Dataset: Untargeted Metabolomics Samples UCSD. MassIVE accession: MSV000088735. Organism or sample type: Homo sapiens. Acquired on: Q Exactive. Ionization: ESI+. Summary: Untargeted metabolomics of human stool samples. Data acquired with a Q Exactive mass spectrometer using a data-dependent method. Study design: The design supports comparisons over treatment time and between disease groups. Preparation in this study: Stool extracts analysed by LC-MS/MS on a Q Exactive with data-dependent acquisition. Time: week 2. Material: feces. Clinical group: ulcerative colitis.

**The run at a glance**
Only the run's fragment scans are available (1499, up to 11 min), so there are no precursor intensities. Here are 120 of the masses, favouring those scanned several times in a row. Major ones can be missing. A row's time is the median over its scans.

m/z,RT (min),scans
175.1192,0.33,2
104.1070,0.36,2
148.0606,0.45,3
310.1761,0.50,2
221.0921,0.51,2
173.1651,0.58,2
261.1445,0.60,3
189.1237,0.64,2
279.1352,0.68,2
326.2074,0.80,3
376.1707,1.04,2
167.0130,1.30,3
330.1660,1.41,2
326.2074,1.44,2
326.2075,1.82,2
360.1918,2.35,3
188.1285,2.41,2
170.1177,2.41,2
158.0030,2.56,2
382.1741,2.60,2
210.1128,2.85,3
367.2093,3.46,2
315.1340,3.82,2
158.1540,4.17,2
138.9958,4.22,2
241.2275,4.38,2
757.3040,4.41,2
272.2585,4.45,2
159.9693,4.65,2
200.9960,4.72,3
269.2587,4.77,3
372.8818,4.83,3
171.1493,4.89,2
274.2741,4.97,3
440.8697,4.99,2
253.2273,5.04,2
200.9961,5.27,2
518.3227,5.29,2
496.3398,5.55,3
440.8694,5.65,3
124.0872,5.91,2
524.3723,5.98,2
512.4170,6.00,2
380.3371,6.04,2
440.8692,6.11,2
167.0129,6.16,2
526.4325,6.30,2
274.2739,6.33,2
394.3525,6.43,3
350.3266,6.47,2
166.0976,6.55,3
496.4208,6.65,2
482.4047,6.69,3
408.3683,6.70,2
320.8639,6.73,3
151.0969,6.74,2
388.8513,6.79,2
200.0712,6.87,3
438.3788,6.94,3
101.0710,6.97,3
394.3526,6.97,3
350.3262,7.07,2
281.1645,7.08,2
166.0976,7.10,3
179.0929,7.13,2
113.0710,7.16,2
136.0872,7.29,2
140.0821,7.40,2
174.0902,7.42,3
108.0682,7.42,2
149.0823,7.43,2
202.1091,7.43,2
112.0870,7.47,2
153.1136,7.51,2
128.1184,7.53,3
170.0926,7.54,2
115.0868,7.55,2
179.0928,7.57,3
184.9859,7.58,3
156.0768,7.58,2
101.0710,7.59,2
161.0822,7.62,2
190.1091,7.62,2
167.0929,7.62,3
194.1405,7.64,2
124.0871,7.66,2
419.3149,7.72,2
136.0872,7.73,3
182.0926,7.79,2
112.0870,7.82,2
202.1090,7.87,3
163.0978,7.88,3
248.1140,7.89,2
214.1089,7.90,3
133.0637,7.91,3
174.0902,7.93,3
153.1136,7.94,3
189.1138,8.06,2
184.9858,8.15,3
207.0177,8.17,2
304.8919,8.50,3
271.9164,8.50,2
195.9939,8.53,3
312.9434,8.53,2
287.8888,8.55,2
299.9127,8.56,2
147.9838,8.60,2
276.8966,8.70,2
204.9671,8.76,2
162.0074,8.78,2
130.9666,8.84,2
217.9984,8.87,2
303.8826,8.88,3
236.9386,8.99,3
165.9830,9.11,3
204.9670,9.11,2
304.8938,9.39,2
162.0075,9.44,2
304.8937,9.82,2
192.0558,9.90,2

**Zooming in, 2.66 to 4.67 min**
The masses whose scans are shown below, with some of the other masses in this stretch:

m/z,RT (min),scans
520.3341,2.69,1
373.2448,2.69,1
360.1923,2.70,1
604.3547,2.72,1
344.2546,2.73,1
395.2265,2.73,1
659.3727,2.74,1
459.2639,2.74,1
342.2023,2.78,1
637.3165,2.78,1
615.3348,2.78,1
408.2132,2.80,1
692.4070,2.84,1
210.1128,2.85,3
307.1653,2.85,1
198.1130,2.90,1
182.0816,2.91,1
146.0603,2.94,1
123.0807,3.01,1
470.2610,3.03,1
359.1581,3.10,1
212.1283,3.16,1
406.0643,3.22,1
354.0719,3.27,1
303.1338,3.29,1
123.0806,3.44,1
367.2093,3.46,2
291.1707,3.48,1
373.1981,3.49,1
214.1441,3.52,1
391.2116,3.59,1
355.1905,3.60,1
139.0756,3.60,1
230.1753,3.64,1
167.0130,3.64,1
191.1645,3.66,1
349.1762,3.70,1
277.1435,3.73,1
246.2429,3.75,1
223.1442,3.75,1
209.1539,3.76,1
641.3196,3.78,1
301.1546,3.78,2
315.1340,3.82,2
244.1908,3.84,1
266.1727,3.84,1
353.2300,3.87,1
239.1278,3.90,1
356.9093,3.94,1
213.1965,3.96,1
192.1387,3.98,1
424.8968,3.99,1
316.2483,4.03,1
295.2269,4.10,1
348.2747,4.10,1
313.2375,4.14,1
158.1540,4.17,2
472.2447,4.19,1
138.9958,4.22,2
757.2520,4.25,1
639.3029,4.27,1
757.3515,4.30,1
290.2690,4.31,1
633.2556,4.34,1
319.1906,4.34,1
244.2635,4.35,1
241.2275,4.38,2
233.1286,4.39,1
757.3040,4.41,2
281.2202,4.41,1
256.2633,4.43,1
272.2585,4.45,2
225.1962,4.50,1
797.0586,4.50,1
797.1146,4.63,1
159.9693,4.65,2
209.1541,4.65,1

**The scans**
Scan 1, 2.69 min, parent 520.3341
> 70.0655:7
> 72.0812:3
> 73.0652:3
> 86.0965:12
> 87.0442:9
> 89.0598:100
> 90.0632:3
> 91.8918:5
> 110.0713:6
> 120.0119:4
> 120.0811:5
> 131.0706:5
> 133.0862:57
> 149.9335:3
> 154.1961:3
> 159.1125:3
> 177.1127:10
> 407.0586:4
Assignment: The ion is C22H50NO12+. Class: Organooxygen compounds.
Fragment ions: 87.0442 C4H7O2+; 89.0598 C4H9O2+; 131.0706 C6H11O3+; 133.0862 C6H13O3+; 177.1127 C8H17O4+

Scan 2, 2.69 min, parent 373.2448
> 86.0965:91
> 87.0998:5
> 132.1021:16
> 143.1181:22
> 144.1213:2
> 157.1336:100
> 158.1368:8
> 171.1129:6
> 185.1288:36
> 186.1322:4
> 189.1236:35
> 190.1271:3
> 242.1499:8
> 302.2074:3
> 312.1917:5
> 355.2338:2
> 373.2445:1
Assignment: Ion C17H33N4O5+, likely [M+H]+ of C17H32N4O5; structure open. Class: Polypeptides.
Fragment ions: 86.0965 C5H12N+; 132.1021 C6H14NO2+; 143.1181 C7H15N2O+; 157.1336 C8H17N2O+; 171.1129 C8H15N2O2+; 185.1288 C9H17N2O2+; 189.1236 C8H17N2O3+; 242.1499 C11H20N3O3+; 312.1917 C15H26N3O4+ (C2H7NO lost); 373.2445 C17H33N4O5+ (precursor)

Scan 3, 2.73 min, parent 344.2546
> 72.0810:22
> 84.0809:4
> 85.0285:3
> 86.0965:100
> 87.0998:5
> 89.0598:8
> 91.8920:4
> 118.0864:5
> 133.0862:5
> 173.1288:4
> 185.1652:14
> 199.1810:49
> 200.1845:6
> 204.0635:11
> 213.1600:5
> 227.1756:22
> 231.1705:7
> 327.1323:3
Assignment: Ion C17H34N3O4+, likely [M+H]+ of C17H33N3O4; structure open. Class: Polypeptides.
Fragment ions: 72.0810 C4H10N+; 84.0809 C5H10N+; 86.0965 C5H12N+; 118.0864 C5H12NO2+; 185.1652 C10H21N2O+; 199.1810 C11H23N2O+; 213.1600 C11H21N2O2+; 227.1756 C12H23N2O2+; 231.1705 C11H23N2O3+

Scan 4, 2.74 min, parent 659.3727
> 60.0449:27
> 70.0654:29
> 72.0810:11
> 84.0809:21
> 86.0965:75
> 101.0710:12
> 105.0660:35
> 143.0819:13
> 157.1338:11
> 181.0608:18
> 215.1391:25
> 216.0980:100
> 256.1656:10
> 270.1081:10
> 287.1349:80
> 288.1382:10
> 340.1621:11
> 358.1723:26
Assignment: Low-mass fragments fit 157.1338 C8H17N2O+, 143.0819 C6H11N2O2+, 105.0660 C3H9N2O2+, 101.0710 C4H9N2O+, 86.0965 C5H12N+, 84.0809 C5H10N+, 72.0810 C4H10N+, 70.0654 C4H8N+, 60.0449 C2H6NO+.

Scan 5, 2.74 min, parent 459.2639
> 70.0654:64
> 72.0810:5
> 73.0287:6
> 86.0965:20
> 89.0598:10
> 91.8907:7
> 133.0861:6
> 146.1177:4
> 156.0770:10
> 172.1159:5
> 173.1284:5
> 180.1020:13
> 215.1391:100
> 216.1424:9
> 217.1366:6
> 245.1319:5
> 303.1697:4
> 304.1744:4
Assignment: Ion C21H39N4O5S+, likely [M+H]+ of C21H38N4O5S; structure open.
Ranked candidates for C21H38N4O5S [M+H]+: CCC(C)C(NC(=O)C(N)CCSC)C(=O)N1CCCC1C(=O)NC(C(=O)O)C(C)C (in silico): 0.09; CSCCC(N)C(=O)NC(CC(C)C)C(=O)N1CCCC1C(=O)NC(C(=O)O)C(C)C (in silico): 0.03; not listed: 0.88
Fragment ions: 70.0654 C4H8N+; 72.0810 C4H10N+; 73.0287 C3H5O2+; 86.0965 C5H12N+; 156.0770 C6H10N3O2+; 172.1159 C9H18NS+; 173.1284 C8H17N2O2+; 180.1020 C10H14NO2+; 215.1391 C10H19N2O3+; 217.1366 C10H21N2OS+

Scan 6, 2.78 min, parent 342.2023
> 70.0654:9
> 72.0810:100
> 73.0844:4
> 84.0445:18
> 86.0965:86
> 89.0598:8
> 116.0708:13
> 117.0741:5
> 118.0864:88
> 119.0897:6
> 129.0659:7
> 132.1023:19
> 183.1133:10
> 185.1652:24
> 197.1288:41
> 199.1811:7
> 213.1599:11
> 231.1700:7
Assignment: The ion is C16H28N3O5+.
Ranked candidates: Glu-Ile-Val, CCC(C)C(NC(=O)C(N)CCC(=O)O)C(=O)NC(C(=O)O)C(C)C as [M+H-H2O]+: 0.11; CCC(C)C(NC(=O)C1CCC(=O)N1)C(=O)NC(C(=O)O)C(C)C as [M+H]+ (in silico): 0.09; not listed: 0.80
Fragment ions: 70.0654 C4H8N+; 72.0810 C4H10N+; 84.0445 C4H6NO+; 86.0965 C5H12N+; 89.0598 C4H9O2+; 116.0708 C5H10NO2+; 118.0864 C5H12NO2+; 129.0659 C5H9N2O2+; 132.1023 C6H14NO2+; 183.1133 C9H15N2O2+; 185.1652 C10H21N2O+; 197.1288 C10H17N2O2+; 199.1811 C11H23N2O+; 213.1599 C11H21N2O2+; 231.1700 C11H23N2O3+

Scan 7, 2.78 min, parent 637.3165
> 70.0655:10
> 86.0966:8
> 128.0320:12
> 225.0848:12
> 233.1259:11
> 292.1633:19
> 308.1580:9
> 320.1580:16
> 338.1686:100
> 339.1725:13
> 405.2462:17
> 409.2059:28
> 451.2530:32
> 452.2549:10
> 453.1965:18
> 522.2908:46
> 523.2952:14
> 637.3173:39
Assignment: Ion C27H46N6NaO10+, likely [M+Na]+ of C27H46N6O10; structure open. Class: Polypeptides. Another ion of the same compound would help confirm this.
Fragment ions: 70.0655 C4H8N+; 86.0966 C5H12N+; 128.0320 C3H7NNaO3+; 225.0848 C8H14N2NaO4+; 233.1259 C11H18N2NaO2+; 292.1633 C13H23N3NaO3+; 308.1580 C13H23N3NaO4+; 320.1580 C14H23N3NaO4+; 338.1686 C14H25N3NaO5+; 453.1965 C18H30N4NaO8+; 522.2908 C23H41N5NaO7+; 637.3173 C27H46N6NaO10+ (precursor)

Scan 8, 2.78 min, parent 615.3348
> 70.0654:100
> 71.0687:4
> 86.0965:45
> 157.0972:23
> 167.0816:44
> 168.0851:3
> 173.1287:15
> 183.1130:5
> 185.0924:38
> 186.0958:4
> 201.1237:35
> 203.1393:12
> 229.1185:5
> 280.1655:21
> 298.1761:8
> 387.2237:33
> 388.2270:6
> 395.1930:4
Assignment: Elutes with scan 7, and the two masses fit one molecule, C27H46N6O10, as [M+Na]+ there and [M+H]+ here. That would make the ion C27H47N6O10+.
Fragment ions: 70.0654 C4H8N+; 86.0965 C5H12N+; 157.0972 C7H13N2O2+; 167.0816 C8H11N2O2+; 173.1287 C8H17N2O2+; 183.1130 C9H15N2O2+; 185.0924 C8H13N2O3+; 201.1237 C9H17N2O3+; 203.1393 C9H19N2O3+; 229.1185 C10H17N2O4+; 280.1655 C14H22N3O3+; 298.1761 C14H24N3O4+

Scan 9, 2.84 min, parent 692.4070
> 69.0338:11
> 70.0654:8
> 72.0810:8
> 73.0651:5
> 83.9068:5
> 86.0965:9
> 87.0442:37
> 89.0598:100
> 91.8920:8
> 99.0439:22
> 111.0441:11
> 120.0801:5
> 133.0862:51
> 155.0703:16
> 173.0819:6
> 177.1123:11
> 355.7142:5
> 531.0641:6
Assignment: Ion C30H62NO16+, likely [M+NH4]+ of C30H58O16; structure open.
Ranked candidates for C30H58O16 [M+NH4]+: OCCOCCOCCOCCOCCOCCOC1COC2C(OCCOCCOCCOCCOCCOCCO)COC12 (in silico): 0.13; O=C(O)CCCCC(=O)OCCOCCOCCOCCOCCOCCOCCOCCOCCOCCOCCOCCO: 0.05; O=C(CCCCC(=O)OCCOCCOCCOCCOCCOCCO)OCCOCCOCCOCCOCCOCCO (in silico): 0.03; not listed: 0.79
Fragment ions: 69.0338 C4H5O+; 73.0651 C4H9O+; 87.0442 C4H7O2+; 89.0598 C4H9O2+; 99.0439 C5H7O2+; 111.0441 C6H7O2+; 133.0862 C6H13O3+; 155.0703 C8H11O3+; 173.0819 C8H13O4+; 177.1123 C8H17O4+

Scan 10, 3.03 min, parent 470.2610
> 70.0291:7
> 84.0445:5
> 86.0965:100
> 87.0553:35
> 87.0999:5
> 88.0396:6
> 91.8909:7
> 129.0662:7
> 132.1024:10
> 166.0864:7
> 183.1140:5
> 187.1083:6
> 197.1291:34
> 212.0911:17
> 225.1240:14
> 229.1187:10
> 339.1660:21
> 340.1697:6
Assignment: Tentative composition C21H36N5O7+.
Fragment ions: 70.0291 C3H4NO+; 84.0445 C4H6NO+; 86.0965 C5H12N+; 87.0553 C3H7N2O+; 88.0396 C3H6NO2+; 129.0662 C5H9N2O2+; 132.1024 C6H14NO2+; 166.0864 C9H12NO2+; 183.1140 C9H15N2O2+; 187.1083 C8H15N2O3+; 197.1291 C10H17N2O2+; 212.0911 C10H14NO4+; 225.1240 C11H17N2O3+; 229.1187 C10H17N2O4+; 339.1660 C15H23N4O5+

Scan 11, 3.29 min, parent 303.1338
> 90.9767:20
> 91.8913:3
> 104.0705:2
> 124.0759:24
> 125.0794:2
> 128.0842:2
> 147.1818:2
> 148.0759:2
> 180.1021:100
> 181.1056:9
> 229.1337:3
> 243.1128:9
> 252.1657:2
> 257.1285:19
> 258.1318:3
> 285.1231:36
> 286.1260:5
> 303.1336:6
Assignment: Ion C16H19N2O4+, likely [M+H]+ of C16H18N2O4; structure open.
Ranked candidates for C16H18N2O4 [M+H]+: C=CC1=C(C)C(=CC2=C(C)C(CCC(=O)O)C(=O)N2)NC1=O: 0.17; not listed: 0.83
Fragment ions: 124.0759 C7H10NO+; 180.1021 C10H14NO2+; 243.1128 C14H15N2O2+ (C2H4O2 lost); 257.1285 C15H17N2O2+ (CH2O2 lost); 285.1231 C16H17N2O3+ (H2O lost); 303.1336 C16H19N2O4+ (precursor)

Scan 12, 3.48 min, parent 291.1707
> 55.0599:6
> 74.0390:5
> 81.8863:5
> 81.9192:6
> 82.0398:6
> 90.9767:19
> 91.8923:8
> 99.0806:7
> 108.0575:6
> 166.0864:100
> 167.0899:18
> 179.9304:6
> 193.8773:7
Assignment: Ion C16H23N2O3+, likely [M+H]+ of C16H22N2O3; structure open. A better scan would help confirm this.
Fragment ions: 99.0806 C6H11O+; 166.0864 C9H12NO2+

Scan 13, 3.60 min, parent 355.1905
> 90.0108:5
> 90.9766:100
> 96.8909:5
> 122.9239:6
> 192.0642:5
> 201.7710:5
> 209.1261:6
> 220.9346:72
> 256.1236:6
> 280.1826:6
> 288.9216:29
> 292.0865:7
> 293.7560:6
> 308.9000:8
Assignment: Tentative composition C22H27O4+. Another ion of the same compound would help confirm this. Some main peaks are unassigned, so the spectrum may be mixed.

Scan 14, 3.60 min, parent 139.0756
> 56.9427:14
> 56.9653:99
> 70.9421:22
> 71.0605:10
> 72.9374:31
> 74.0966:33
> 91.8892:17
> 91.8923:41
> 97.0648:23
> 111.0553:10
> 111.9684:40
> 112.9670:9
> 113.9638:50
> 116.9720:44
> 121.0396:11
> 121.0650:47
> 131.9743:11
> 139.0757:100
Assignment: Tentative composition C8H11O2+. Another ion of the same compound would help confirm this. Some main peaks are unassigned, so the spectrum may be mixed.

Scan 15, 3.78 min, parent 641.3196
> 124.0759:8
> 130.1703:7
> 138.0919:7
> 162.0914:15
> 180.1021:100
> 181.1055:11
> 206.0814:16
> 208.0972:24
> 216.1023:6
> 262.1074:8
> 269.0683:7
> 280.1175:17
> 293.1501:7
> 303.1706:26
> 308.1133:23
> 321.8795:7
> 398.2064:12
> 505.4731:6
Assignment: Low-mass fragments fit 138.0919 C8H12NO+, 124.0759 C7H10NO+.

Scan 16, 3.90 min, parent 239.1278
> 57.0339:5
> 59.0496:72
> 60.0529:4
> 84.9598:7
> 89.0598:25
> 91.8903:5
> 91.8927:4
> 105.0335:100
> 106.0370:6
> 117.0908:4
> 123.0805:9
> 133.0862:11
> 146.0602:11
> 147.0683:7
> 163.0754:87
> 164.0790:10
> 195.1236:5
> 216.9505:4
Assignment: Ion C13H19O4+, likely [M+H]+ of C13H18O4; structure open.
Ranked candidates for C13H18O4 [M+H]+: 2-[2-(2-methoxyethoxy)ethoxy]-1-phenylethanone, COCCOCCOCC(=O)c1ccccc1: 0.14; 1-(2-hydroxypropoxy)propan-2-yl benzoate, CC(O)COCC(C)OC(=O)c1ccccc1: 0.09; not listed: 0.77
Fragment ions: 57.0339 C3H5O+; 59.0496 C3H7O+; 89.0598 C4H9O2+; 105.0335 C7H5O+; 117.0908 C6H13O2+; 123.0805 C8H11O+; 133.0862 C6H13O3+; 163.0754 C10H11O2+ (C3H8O2 lost)

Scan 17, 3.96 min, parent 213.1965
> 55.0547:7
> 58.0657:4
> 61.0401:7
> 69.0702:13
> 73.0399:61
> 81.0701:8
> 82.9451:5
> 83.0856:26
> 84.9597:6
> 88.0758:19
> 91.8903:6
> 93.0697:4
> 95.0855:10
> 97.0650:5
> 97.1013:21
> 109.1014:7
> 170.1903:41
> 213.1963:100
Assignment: Ion C12H25N2O+, likely [M+H]+ of C12H24N2O; structure open.
Ranked candidates for C12H24N2O [M+H]+: C=CCCCCCCCCCNC(N)=O (in silico): 0.20; 5-nonyl-4,5-dihydro-1,3-oxazol-2-amine, CCCCCCCCCC1CN=C(N)O1: 0.05; not listed: 0.75
Fragment ions: 55.0547 C4H7+; 58.0657 C3H8N+; 69.0702 C5H9+; 73.0399 C2H5N2O+; 81.0701 C6H9+; 83.0856 C6H11+; 88.0758 C4H10NO+; 93.0697 C7H9+; 95.0855 C7H11+; 97.0650 C6H9O+; 97.1013 C7H13+; 109.1014 C8H13+; 170.1903 C11H24N+ (HNCO lost); 213.1963 C12H25N2O+ (precursor)

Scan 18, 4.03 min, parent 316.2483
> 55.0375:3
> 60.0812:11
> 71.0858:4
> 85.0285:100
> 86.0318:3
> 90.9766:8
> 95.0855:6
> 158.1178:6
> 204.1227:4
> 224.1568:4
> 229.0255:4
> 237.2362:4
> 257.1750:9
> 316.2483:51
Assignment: [M+H]+ of CAR 10:0, C17H33NO4 (rule-based lipid annotation). Branching and the place of the chain on the backbone are not determined.
Fragment ions: 60.0812 C3H10N+; 71.0858 C5H11+; 85.0285 C4H5O2+; 95.0855 C7H11+; 158.1178 C8H16NO2+; 204.1227 C9H18NO4+; 257.1750 C14H25O4+ (C3H9N lost); 316.2483 C17H34NO4+ (precursor)

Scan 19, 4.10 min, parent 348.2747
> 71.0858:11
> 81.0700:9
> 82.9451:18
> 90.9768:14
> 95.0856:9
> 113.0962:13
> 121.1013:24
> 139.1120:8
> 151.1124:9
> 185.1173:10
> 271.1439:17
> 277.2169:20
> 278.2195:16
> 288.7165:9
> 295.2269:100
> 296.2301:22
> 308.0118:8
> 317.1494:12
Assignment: Ion C18H38NO5+, likely [M+NH4]+ of C18H34O5; structure open. Class: Fatty Acyls.
Fragment ions: 71.0858 C5H11+; 81.0700 C6H9+; 95.0856 C7H11+; 113.0962 C7H13O+; 121.1013 C9H13+; 139.1120 C9H15O+; 151.1124 C10H15O+; 185.1173 C10H17O3+; 277.2169 C18H29O2+; 295.2269 C18H31O3+ (2 H2O + NH3 lost)

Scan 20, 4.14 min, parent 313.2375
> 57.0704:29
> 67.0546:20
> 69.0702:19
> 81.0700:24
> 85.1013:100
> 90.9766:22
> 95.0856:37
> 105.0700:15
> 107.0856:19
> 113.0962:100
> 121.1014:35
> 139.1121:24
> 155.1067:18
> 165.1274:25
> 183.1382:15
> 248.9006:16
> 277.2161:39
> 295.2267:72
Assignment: The ion is C18H33O4+.
Ranked candidates for C18H32O4 [M+H]+: 10,12-dioxooctadecanoic acid, CCCCCCC(=O)CC(=O)CCCCCCCCC(=O)O: 0.13; not listed: 0.87
Fragment ions: 57.0704 C4H9+; 67.0546 C5H7+; 69.0702 C5H9+; 81.0700 C6H9+; 85.1013 C6H13+; 95.0856 C7H11+; 105.0700 C8H9+; 107.0856 C8H11+; 113.0962 C7H13O+; 121.1014 C9H13+; 139.1121 C9H15O+; 155.1067 C9H15O2+; 165.1274 C11H17O+; 183.1382 C11H19O2+; 277.2161 C18H29O2+ (2 H2O lost); 295.2267 C18H31O3+ (H2O lost)

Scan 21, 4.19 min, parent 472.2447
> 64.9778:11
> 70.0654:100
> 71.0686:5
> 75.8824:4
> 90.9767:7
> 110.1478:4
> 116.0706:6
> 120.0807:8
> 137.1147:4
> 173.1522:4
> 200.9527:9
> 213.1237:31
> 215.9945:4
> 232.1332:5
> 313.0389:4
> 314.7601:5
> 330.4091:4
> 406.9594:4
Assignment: The ion is C25H34N3O6+.
Ranked candidates for C25H33N3O6 [M+H]+: CCC(C)C(=O)C(=O)NC(Cc1ccccc1)C(=O)N1CCCC1C(=O)N1CCCC1C(=O)O (in silico): 0.11; not listed: 0.89
Fragment ions: 70.0654 C4H8N+; 116.0706 C5H10NO2+; 120.0807 C8H10N+; 213.1237 C10H17N2O3+; 232.1332 C14H18NO2+

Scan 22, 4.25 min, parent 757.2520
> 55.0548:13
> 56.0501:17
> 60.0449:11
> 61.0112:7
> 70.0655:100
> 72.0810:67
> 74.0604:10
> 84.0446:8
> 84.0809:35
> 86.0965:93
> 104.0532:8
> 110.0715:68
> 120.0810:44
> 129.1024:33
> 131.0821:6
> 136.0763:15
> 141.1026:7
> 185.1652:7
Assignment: Low-mass fragments fit 141.1026 C7H13N2O+, 136.0763 C8H10NO+, 131.0821 C5H11N2O2+, 129.1024 C6H13N2O+, 120.0810 C8H10N+, 110.0715 C5H8N3+, 86.0965 C5H12N+, 84.0809 C5H10N+, 84.0446 C4H6NO+, 74.0604 C3H8NO+, 72.0810 C4H10N+, 70.0655 C4H8N+, 60.0449 C2H6NO+, 56.0501 C3H6N+, 55.0548 C4H7+.

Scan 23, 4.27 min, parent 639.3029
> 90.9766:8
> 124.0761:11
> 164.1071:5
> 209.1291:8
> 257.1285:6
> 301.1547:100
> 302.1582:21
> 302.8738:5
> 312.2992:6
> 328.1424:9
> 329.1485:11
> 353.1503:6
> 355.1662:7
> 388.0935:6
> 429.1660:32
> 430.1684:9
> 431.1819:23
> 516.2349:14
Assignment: Low-mass fragments fit 164.1071 C10H14NO+, 124.0761 C7H10NO+.

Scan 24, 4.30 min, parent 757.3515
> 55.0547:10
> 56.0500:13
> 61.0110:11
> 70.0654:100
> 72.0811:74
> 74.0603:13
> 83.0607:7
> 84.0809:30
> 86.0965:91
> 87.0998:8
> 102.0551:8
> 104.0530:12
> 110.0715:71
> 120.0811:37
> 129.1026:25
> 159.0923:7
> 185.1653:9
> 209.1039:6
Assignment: Low-mass fragments fit 159.0923 C10H11N2+, 129.1026 C6H13N2O+, 120.0811 C8H10N+, 110.0715 C5H8N3+, 102.0551 C4H8NO2+, 86.0965 C5H12N+, 84.0809 C5H10N+, 83.0607 C4H7N2+, 74.0603 C3H8NO+, 72.0811 C4H10N+, 70.0654 C4H8N+, 56.0500 C3H6N+, 55.0547 C4H7+.

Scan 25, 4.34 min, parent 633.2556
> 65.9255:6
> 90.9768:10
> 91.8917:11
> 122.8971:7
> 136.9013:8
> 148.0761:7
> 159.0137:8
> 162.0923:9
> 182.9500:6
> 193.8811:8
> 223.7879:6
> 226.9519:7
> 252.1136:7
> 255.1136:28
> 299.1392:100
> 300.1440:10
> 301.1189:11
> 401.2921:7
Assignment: Tentative composition C33H37N4O9+. This spectrum alone may not be enough to confirm it.
Fragment ions: 148.0761 C9H10NO+; 162.0923 C10H12NO+; 252.1136 C15H14N3O+; 255.1136 C15H15N2O2+; 299.1392 C17H19N2O3+; 301.1189 C16H17N2O4+

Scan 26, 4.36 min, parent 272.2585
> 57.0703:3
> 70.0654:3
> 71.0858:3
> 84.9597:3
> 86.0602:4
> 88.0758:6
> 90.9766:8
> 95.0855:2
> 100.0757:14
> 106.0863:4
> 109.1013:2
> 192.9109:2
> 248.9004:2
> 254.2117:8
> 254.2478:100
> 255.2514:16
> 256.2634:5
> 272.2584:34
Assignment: Ion C16H34NO2+, likely [M+H]+ of C16H33NO2; structure open.
Ranked candidates for C16H33NO2 [M+H]+: CCCCCCCCCCCCN1CCOC(O)C1 (in silico): 0.11; not listed: 0.89
Fragment ions: 86.0602 C4H8NO+; 88.0758 C4H10NO+; 100.0757 C5H10NO+; 106.0863 C4H12NO2+; 254.2478 C16H32NO+ (H2O lost); 272.2584 C16H34NO2+ (precursor)

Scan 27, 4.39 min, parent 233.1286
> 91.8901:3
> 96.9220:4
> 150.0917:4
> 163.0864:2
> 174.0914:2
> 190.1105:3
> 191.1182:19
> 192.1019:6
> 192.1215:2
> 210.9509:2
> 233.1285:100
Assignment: The ion is C13H17N2O2+.
Fragment ions: 150.0917 C9H12NO+ (C4H5NO lost); 163.0864 C9H11N2O+ (C4H6O lost); 174.0914 C11H12NO+ (C2H5NO lost); 190.1105 C11H14N2O+•; 191.1182 C11H15N2O+ (C2H2O lost); 192.1019 C11H14NO2+ (C2H3N lost); 233.1285 C13H17N2O2+ (precursor)

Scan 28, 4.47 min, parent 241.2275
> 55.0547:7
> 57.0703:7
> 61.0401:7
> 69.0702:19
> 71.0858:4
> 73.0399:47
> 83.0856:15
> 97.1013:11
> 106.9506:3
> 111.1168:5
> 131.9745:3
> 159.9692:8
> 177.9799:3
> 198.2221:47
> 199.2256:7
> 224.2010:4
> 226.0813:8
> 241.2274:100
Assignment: Ion C14H29N2O+, likely [M+H]+ of C14H28N2O; structure open.
Ranked candidates for C14H28N2O [M+H]+: 5,5-dipentyl-1,3-diazinan-2-one, CCCCCC1(CCCCC)CNC(=O)NC1: 0.08; 4-undecylimidazolidin-2-one, CCCCCCCCCCCC1CNC(=O)N1: 0.08; not listed: 0.84
Fragment ions: 55.0547 C4H7+; 57.0703 C4H9+; 69.0702 C5H9+; 71.0858 C5H11+; 73.0399 C2H5N2O+; 83.0856 C6H11+; 97.1013 C7H13+; 111.1168 C8H15+; 198.2221 C13H28N+ (HNCO lost); 224.2010 C14H26NO+ (NH3 lost); 241.2274 C14H29N2O+ (precursor)

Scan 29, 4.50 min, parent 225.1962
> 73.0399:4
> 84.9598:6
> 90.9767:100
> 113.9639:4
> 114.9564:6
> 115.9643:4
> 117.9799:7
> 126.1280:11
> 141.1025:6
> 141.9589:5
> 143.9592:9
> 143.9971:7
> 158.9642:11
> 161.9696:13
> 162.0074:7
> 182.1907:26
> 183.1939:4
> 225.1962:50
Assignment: Tentative composition C13H25N2O+. This spectrum alone may not be enough to confirm it. Some main peaks are unassigned, so the spectrum may be mixed.

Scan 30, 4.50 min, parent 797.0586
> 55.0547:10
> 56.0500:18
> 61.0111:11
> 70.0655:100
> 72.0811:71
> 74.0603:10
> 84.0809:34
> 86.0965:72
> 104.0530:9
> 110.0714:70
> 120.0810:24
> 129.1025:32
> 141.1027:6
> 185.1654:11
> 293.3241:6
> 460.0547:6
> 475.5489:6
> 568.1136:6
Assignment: Low-mass fragments fit 141.1027 C7H13N2O+, 129.1025 C6H13N2O+, 120.0810 C8H10N+, 110.0714 C5H8N3+, 86.0965 C5H12N+, 84.0809 C5H10N+, 74.0603 C3H8NO+, 72.0811 C4H10N+, 70.0655 C4H8N+, 56.0500 C3H6N+, 55.0547 C4H7+.

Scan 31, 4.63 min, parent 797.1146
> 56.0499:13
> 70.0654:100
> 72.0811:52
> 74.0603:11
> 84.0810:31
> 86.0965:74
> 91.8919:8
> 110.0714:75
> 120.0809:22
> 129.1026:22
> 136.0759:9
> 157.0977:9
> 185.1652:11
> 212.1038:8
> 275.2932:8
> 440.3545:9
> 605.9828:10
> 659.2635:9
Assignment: Low-mass fragments fit 157.0977 C7H13N2O2+, 136.0759 C8H10NO+, 129.1026 C6H13N2O+, 120.0809 C8H10N+, 110.0714 C5H8N3+, 86.0965 C5H12N+, 84.0810 C5H10N+, 74.0603 C3H8NO+, 72.0811 C4H10N+, 70.0654 C4H8N+, 56.0499 C3H6N+.

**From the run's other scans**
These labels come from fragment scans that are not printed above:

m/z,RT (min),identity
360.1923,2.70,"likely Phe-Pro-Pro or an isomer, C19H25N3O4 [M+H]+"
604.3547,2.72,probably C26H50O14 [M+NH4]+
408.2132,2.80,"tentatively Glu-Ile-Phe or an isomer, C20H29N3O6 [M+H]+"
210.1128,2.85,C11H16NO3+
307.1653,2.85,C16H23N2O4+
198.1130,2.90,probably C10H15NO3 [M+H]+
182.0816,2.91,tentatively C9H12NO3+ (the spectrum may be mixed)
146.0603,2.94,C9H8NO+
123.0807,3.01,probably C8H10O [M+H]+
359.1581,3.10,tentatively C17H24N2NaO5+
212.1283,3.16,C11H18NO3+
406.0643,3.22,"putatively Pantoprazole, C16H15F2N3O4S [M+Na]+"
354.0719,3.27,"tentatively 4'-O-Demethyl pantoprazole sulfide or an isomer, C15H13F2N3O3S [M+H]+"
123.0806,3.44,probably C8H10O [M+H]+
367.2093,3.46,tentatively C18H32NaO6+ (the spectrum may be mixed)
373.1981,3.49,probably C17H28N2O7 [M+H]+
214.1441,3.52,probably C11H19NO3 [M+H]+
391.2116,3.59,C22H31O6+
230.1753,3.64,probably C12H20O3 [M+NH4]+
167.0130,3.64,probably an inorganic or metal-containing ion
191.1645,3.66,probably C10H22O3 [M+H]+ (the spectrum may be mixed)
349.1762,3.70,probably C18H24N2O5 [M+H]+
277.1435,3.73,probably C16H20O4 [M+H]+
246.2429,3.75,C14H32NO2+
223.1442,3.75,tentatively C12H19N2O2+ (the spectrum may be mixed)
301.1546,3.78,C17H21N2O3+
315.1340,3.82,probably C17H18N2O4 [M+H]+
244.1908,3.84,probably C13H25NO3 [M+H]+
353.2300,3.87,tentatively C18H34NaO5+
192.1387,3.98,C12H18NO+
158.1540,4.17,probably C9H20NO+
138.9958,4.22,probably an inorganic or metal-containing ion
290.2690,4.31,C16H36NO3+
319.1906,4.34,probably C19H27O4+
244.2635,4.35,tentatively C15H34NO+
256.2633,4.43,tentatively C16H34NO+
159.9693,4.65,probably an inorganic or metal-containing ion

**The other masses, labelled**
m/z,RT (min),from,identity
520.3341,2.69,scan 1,C22H50NO12+
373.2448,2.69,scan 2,probably C17H32N4O5 [M+H]+
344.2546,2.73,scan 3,probably C17H33N3O4 [M+H]+
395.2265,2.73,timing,probably [M+Na]+ of the molecule that gives 373.2448 (C17H32N4O5)
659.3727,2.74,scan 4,unknown
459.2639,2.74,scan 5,probably C21H38N4O5S [M+H]+
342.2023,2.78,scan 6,C16H28N3O5+
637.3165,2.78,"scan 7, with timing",probably [M+Na]+ of the molecule that gives 615.3348 (C27H46N6O10)
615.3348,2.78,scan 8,probably C27H46N6O10 [M+H]+
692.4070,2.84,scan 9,probably C30H58O16 [M+NH4]+
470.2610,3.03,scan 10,tentatively C21H36N5O7+
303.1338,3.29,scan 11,probably C16H18N2O4 [M+H]+
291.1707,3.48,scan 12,probably C16H22N2O3 [M+H]+
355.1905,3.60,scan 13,tentatively C22H27O4+ (the spectrum may be mixed)
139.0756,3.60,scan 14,tentatively C8H11O2+ (the spectrum may be mixed)
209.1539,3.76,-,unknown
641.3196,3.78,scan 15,unknown
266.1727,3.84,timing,probably [M+Na]+ of the molecule that gives 244.1908 (C13H25NO3)
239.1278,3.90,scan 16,probably C13H18O4 [M+H]+
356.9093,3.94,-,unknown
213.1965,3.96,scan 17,probably C12H24N2O [M+H]+
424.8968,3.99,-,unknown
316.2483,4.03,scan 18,"CAR 10:0, C17H33NO4 [M+H]+"
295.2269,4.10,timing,probably [M+H-2H2O]+ of the molecule that gives 348.2747 (C18H34O5)
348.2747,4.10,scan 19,probably C18H34O5 [M+NH4]+
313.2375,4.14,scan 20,C18H33O4+
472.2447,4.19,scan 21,C25H34N3O6+
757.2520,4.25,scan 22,unknown
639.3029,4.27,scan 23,unknown
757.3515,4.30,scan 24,unknown
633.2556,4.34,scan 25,tentatively C33H37N4O9+
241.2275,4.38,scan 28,probably C14H28N2O [M+H]+
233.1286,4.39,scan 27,C13H17N2O2+
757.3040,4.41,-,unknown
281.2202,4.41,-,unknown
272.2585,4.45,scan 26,probably C16H33NO2 [M+H]+
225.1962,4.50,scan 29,tentatively C13H25N2O+ (the spectrum may be mixed)
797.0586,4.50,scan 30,unknown
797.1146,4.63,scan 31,unknown
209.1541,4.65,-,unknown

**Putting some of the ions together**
- At 2.69 min, 2 masses probably come from one molecule, C17H32N4O5: 373.2448 [M+H]+ and 395.2265 [M+Na]+.
- At 2.78 min, 2 masses probably come from one molecule, C27H46N6O10: 615.3348 [M+H]+ and 637.3165 [M+Na]+.
- At 3.84 min, 2 masses probably come from one molecule, C13H25NO3: 244.1908 [M+H]+ and 266.1727 [M+Na]+.
- At 4.10 min, 2 masses probably come from one molecule, C18H34O5: 348.2747 [M+NH4]+ and 295.2269 [M+H-2H2O]+.